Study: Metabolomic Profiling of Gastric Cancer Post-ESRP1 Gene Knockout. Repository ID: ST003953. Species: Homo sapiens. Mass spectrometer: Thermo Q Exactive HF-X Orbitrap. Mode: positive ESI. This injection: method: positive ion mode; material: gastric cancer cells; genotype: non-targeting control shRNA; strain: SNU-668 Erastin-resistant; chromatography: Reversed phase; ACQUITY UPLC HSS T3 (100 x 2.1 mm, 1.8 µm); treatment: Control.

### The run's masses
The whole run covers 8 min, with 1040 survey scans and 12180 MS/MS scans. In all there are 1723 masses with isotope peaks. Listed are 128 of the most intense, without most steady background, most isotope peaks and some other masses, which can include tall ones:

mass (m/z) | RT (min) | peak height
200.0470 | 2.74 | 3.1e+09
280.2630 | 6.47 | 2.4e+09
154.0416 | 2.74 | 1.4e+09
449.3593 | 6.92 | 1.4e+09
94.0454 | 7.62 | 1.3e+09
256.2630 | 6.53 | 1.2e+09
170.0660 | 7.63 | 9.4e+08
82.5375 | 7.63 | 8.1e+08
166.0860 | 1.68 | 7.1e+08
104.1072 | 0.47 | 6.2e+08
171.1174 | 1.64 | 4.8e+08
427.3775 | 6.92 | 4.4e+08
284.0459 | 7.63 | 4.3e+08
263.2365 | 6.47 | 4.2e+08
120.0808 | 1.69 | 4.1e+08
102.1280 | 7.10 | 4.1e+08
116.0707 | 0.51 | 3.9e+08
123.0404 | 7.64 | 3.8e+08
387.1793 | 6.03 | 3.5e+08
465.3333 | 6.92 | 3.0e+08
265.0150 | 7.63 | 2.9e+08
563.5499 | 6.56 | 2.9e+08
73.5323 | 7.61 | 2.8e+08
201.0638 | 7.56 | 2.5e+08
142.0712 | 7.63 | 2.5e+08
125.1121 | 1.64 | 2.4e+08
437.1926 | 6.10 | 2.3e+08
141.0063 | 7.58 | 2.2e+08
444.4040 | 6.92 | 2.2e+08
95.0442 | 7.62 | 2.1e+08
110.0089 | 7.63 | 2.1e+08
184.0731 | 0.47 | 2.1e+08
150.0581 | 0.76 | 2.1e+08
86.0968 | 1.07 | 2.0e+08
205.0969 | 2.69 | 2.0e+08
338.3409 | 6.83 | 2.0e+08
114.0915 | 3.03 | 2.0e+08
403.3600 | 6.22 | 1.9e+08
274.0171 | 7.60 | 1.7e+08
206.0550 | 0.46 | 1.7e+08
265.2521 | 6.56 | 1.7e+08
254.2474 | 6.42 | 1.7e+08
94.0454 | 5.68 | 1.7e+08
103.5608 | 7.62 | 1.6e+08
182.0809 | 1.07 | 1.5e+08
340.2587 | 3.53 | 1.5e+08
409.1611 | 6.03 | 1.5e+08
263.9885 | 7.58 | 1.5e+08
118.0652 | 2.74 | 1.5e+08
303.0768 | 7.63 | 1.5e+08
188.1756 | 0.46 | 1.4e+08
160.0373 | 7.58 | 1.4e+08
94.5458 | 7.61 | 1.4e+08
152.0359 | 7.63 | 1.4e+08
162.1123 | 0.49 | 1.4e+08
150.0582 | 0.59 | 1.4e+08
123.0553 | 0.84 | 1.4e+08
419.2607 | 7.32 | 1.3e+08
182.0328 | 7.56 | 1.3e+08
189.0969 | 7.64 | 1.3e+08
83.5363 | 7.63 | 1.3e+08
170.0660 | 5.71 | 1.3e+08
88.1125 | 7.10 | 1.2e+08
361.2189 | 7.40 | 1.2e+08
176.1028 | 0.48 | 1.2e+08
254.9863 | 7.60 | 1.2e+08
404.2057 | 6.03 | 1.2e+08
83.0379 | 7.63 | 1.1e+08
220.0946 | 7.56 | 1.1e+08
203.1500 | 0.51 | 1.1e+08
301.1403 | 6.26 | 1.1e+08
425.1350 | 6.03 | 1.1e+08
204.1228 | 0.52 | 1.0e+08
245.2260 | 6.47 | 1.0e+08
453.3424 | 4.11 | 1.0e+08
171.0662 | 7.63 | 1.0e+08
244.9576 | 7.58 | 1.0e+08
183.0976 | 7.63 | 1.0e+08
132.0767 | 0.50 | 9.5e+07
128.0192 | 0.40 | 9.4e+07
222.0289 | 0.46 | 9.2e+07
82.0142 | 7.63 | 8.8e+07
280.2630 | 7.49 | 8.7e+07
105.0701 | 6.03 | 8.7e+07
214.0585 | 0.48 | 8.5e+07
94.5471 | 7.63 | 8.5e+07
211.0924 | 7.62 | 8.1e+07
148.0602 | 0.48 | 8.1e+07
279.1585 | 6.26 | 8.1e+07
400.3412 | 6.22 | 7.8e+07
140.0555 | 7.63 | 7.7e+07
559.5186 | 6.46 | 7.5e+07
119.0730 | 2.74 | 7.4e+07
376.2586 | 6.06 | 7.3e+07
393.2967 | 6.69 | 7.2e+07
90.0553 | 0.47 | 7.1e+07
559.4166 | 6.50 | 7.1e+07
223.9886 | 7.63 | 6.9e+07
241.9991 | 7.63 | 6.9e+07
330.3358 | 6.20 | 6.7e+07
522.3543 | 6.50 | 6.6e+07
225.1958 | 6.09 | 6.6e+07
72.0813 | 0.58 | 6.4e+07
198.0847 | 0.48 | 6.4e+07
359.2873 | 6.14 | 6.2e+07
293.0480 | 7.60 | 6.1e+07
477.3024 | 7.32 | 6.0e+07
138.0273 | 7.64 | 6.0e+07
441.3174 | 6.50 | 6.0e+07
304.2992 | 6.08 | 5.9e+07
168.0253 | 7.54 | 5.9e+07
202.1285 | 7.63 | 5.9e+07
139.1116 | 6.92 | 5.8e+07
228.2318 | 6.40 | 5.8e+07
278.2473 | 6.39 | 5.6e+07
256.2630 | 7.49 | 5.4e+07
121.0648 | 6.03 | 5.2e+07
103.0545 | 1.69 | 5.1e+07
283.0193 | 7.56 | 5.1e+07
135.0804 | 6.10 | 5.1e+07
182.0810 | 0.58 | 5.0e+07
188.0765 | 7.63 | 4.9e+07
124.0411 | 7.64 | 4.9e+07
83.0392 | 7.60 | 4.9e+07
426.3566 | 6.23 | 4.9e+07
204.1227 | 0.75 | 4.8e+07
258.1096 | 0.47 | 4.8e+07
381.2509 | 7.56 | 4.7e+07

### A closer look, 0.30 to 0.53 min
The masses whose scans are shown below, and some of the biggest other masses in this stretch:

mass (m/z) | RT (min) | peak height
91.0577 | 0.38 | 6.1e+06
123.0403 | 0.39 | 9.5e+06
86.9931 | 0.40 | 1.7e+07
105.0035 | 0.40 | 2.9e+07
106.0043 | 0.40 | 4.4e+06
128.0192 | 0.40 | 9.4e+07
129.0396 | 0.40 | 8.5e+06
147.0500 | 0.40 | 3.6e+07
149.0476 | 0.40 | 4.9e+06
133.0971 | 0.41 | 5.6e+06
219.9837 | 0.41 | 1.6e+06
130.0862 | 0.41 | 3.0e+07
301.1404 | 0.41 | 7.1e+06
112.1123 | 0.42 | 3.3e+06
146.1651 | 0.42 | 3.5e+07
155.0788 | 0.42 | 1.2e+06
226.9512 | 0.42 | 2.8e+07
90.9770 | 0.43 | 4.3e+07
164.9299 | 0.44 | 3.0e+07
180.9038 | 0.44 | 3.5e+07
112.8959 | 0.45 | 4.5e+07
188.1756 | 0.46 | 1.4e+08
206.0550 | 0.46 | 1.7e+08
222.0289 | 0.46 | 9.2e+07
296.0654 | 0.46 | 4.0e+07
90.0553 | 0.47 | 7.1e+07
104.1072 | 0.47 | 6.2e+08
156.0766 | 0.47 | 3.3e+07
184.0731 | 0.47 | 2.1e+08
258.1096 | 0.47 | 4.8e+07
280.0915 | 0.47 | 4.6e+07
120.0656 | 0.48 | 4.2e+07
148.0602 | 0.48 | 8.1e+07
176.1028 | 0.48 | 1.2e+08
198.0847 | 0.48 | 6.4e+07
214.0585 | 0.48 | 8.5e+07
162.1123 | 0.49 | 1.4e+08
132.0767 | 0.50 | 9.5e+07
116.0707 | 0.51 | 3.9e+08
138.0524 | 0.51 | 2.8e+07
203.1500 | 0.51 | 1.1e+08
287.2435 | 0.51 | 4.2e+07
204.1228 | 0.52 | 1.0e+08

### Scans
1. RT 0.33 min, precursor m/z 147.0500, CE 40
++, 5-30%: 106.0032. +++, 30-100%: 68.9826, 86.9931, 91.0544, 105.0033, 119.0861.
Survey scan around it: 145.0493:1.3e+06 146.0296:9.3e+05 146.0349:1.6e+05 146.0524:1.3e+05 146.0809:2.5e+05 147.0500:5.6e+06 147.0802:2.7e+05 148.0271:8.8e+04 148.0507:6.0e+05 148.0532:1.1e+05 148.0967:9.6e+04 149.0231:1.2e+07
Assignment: Reads as magnesium adduct ion (MgC4H11O4+).

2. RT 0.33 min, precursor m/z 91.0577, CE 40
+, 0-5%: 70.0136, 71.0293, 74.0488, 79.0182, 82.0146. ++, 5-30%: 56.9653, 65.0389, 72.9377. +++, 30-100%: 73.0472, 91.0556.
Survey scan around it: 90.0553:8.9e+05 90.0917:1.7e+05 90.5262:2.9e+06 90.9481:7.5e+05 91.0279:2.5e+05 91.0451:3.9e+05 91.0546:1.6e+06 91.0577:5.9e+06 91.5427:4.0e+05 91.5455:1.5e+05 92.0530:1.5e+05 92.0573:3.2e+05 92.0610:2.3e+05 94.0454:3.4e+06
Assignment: Reads as siloxane background ion. The spectrum may be mixed.

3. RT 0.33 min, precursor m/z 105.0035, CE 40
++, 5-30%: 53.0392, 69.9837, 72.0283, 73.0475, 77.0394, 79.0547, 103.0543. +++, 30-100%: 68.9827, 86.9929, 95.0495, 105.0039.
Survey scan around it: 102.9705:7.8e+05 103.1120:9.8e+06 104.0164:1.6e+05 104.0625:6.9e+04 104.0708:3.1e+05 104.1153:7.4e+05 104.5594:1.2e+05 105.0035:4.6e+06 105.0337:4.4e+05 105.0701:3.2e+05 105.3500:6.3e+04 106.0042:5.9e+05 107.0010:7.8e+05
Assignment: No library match. No confident formula. Mass differences fit H2O to 86.9929, 2 H2O to 68.9827.

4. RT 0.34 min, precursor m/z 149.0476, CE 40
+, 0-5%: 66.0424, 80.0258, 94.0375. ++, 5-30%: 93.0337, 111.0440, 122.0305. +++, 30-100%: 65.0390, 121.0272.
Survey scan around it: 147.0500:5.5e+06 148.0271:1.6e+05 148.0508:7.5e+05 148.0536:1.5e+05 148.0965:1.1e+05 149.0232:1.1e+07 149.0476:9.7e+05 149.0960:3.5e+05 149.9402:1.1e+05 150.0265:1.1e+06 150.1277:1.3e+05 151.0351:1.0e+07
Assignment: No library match. No confident formula. Low-mass fragments fit 93.0337 C6H5O+. The spectrum may be mixed.

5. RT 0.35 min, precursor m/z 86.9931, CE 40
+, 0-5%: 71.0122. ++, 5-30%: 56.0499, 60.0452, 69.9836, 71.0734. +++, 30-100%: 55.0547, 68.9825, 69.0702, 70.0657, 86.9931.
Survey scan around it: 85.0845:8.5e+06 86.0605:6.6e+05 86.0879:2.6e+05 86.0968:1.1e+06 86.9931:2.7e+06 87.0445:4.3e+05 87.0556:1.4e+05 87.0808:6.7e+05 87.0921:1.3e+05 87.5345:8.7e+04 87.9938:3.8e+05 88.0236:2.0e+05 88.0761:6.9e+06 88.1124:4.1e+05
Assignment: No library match. No confident formula. Mass differences fit H2O to 68.9825.

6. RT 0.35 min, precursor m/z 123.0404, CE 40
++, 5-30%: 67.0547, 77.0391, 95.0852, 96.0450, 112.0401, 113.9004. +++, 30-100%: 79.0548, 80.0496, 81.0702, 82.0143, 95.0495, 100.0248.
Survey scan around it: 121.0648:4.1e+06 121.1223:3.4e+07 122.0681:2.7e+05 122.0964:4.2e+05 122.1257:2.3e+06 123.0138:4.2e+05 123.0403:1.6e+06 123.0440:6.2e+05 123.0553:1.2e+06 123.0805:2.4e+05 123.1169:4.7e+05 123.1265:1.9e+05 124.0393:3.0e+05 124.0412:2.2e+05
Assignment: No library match. No confident formula. Low-mass fragments fit 67.0547 C5H7+. The spectrum may be mixed.

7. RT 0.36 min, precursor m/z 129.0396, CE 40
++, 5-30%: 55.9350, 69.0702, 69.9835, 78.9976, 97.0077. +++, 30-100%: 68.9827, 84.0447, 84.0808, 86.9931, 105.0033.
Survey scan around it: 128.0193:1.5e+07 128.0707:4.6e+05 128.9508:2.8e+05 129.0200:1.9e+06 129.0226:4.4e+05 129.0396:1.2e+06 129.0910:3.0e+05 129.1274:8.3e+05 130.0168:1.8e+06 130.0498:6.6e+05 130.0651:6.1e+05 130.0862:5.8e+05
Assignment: Reads as magnesium adduct ion (MgC4H9O3+). The spectrum may be mixed.

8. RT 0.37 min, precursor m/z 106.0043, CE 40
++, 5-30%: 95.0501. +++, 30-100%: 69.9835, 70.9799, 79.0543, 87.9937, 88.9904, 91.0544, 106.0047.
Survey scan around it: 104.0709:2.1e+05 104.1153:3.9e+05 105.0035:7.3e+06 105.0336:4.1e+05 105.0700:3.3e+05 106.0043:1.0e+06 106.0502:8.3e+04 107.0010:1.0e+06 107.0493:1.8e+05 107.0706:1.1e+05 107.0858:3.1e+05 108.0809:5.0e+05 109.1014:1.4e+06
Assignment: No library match. No confident formula. Mass differences fit H2O to 87.9937, 2 H2O to 69.9835.

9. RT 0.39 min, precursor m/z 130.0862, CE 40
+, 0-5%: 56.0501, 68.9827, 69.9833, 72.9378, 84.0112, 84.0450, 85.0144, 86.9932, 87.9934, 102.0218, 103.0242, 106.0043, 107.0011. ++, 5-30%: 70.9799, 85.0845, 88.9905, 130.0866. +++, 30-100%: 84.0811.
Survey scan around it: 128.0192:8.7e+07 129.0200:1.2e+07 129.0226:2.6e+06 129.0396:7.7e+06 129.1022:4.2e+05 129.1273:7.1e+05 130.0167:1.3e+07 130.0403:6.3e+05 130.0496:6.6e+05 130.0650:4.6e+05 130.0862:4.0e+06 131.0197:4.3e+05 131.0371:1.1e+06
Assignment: Likely formula C6H11NO2 ([M+H]+, ion C6H12NO2+).
Peaks: 130.0866: C6H12NO2+ (precursor); 84.0811: C5H10N+ loss of CH2O2; 84.0450: C4H6NO+ loss of C2H6O
Chance of each structure for C6H11NO2 [M+H]+: Pipecolic acid, O=C(O)C1CCCCN1: 12%; cycloleucine, NC1(C(=O)O)CCCC1: 5%; 2-iminohexanoic acid, CCCCC(=N)C(=O)O: 3%; something else: 80%

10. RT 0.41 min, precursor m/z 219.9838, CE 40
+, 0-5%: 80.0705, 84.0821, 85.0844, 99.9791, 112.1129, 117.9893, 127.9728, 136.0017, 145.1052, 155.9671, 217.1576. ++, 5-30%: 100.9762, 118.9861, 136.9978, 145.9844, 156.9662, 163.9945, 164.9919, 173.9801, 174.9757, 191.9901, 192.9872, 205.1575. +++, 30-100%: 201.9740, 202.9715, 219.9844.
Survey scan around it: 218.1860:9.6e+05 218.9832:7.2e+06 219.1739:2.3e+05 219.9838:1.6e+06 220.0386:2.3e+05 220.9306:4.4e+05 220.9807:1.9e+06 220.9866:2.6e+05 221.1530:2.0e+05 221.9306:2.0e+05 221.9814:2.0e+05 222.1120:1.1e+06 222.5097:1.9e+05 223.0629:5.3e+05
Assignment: Reads as inorganic or metal-containing ion.

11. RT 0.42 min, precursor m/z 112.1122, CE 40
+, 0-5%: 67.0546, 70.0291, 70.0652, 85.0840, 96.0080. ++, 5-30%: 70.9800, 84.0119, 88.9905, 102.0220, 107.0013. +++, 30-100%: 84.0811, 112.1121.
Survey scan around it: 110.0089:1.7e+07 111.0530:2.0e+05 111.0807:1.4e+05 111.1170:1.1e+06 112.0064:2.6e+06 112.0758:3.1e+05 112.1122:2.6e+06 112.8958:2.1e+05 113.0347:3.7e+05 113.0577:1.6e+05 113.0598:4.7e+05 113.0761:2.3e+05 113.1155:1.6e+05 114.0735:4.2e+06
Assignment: Composition C7H14N+; not identified further. This scan alone may not settle the call. The spectrum may be mixed.

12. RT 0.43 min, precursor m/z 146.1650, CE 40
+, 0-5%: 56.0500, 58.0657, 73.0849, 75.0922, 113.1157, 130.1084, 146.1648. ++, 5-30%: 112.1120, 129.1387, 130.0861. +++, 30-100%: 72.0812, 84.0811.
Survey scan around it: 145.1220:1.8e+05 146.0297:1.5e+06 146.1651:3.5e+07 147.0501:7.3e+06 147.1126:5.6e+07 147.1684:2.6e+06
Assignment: [M+H]+ of spermidine (C7H19N3); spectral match. NCCCCNCCCN.
Peaks: 146.1648: C7H20N3+ (precursor); 129.1387: C7H17N2+ loss of NH3; 75.0922: C3H11N2+ loss of C4H9N; 72.0812: C4H10N+ loss of C3H10N2; 58.0657: C3H8N+ loss of C4H12N2

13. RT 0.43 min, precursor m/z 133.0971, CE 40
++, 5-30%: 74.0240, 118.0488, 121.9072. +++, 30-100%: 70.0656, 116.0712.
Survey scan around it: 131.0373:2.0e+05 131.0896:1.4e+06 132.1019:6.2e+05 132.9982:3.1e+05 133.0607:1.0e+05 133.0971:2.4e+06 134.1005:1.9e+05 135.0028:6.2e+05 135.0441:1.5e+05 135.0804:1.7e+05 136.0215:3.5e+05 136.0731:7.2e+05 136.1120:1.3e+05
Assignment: Likely Ornithine, NCCCC(N)C(=O)O (C5H12N2O2, [M+H]+).
Peaks: 116.0712: C5H10NO2+ loss of NH3; 74.0240: C2H4NO2+ loss of C3H9N; 70.0656: C4H8N+ loss of CH5NO2
Chance of each structure for C5H12N2O2 [M+H]+: Ornithine, NCCCC(N)C(=O)O: 81%; something else: 19%

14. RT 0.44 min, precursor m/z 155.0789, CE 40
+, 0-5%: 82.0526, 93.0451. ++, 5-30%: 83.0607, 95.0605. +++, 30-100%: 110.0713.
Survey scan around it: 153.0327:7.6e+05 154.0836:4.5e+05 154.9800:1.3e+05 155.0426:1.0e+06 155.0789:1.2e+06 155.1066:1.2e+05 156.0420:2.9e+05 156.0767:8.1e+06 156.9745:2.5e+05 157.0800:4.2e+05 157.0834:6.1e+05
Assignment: Appears at about the same time as scan 13, and together they fit one molecule, C5H12N2O2, as [M+H]+ there and [M+Na]+ here. So this ion is probably C5H12N2NaO2+.

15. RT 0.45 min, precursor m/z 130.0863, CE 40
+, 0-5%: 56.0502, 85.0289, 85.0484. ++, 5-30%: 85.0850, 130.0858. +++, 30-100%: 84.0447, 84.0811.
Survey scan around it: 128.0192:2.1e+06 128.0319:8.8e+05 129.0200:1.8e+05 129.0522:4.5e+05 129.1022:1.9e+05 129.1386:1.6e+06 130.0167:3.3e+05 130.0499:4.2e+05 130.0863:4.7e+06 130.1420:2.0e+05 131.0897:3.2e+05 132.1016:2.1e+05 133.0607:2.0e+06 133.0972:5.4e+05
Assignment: Tentatively Pipecolic acid, O=C(O)C1CCCCN1 (C6H11NO2, [M+H]+).
Peaks: 130.0858: C6H12NO2+ (precursor); 84.0811: C5H10N+ loss of CH2O2; 84.0447: C4H6NO+ loss of C2H6O
Chance of each structure for C6H11NO2 [M+H]+: Pipecolic acid, O=C(O)C1CCCCN1: 70%; something else: 30%

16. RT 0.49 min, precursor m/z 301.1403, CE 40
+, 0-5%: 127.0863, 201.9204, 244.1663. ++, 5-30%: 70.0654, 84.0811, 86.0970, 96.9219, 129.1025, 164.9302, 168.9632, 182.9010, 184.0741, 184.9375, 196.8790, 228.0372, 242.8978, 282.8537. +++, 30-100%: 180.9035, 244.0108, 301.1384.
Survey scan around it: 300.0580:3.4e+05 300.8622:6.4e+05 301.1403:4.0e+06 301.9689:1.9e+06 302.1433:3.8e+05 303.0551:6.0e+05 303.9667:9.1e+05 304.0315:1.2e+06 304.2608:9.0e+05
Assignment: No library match. No confident formula. Low-mass fragments fit 129.1025 C6H13N2O+, 86.0970 C5H12N+, 84.0811 C5H10N+, 70.0654 C4H8N+. Possible markers: 70.0654 (proline immonium).

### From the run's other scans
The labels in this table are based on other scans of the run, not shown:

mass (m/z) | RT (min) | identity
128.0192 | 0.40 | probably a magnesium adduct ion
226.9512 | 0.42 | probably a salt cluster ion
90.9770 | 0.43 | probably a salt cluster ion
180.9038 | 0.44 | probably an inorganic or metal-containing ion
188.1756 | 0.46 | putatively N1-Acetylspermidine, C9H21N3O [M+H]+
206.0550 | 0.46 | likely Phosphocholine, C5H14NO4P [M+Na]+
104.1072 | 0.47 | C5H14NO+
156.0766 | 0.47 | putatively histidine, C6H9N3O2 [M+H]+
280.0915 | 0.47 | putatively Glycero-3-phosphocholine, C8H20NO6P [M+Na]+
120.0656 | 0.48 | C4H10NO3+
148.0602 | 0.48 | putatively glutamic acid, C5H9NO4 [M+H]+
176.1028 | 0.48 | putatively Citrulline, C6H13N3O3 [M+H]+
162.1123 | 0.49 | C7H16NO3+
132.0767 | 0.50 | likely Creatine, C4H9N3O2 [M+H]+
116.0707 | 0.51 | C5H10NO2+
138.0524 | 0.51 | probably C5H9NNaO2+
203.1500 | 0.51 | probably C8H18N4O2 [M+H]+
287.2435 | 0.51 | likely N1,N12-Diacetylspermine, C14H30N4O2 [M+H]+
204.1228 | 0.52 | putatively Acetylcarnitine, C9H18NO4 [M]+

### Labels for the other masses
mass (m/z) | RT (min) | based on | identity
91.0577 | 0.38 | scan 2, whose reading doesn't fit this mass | not assigned
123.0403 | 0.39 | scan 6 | not assigned
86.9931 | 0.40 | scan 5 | not assigned
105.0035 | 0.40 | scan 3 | not assigned
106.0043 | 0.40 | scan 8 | not assigned
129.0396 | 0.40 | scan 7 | probably a magnesium adduct ion
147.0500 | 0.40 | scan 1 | probably a magnesium adduct ion
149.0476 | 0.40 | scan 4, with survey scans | probably an isotope peak of 147.0500
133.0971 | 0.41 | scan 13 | likely Ornithine, C5H12N2O2 [M+H]+
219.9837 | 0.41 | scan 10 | probably an inorganic or metal-containing ion
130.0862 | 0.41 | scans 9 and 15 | tentatively Pipecolic acid, C6H11NO2 [M+H]+
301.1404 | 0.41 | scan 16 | not assigned
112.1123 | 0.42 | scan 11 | probably C7H14N+ (the spectrum may be mixed)
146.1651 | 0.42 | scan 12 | putatively spermidine, C7H19N3 [M+H]+
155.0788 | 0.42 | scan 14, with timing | probably [M+Na]+ of the molecule that gives 133.0971 (likely Ornithine)
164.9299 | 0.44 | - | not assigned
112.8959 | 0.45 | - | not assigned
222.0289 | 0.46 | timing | probably [M+K]+ of the molecule that gives 206.0550 (likely Phosphocholine)
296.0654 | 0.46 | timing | probably [M+K]+ of the molecule that gives 280.0915 (putatively Glycero-3-phosphocholine)
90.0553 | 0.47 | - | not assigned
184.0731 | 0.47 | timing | probably [M+H]+ of the molecule that gives 206.0550 (likely Phosphocholine)
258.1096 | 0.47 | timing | probably [M+H]+ of the molecule that gives 280.0915 (putatively Glycero-3-phosphocholine)
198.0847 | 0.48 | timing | probably [M+Na]+ of the molecule that gives 176.1028 (putatively Citrulline)
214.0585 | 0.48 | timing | probably [M+K]+ of the molecule that gives 176.1028 (putatively Citrulline)

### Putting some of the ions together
- At 0.41 min, 2 masses probably come from one molecule, likely Ornithine (C5H12N2O2): 133.0971 [M+H]+ and 155.0788 [M+Na]+.
- At 0.46 min, 3 masses probably come from one molecule, likely Phosphocholine (C5H14NO4P): 206.0550 [M+Na]+, 184.0731 [M+H]+ and 222.0289 [M+K]+.
- At 0.47 min, 3 masses probably come from one molecule, putatively Glycero-3-phosphocholine (C8H20NO6P): 280.0915 [M+Na]+, 258.1096 [M+H]+ and 296.0654 [M+K]+.
- At 0.48 min, 3 masses probably come from one molecule, putatively Citrulline (C6H13N3O3): 176.1028 [M+H]+, 198.0847 [M+Na]+ and 214.0585 [M+K]+.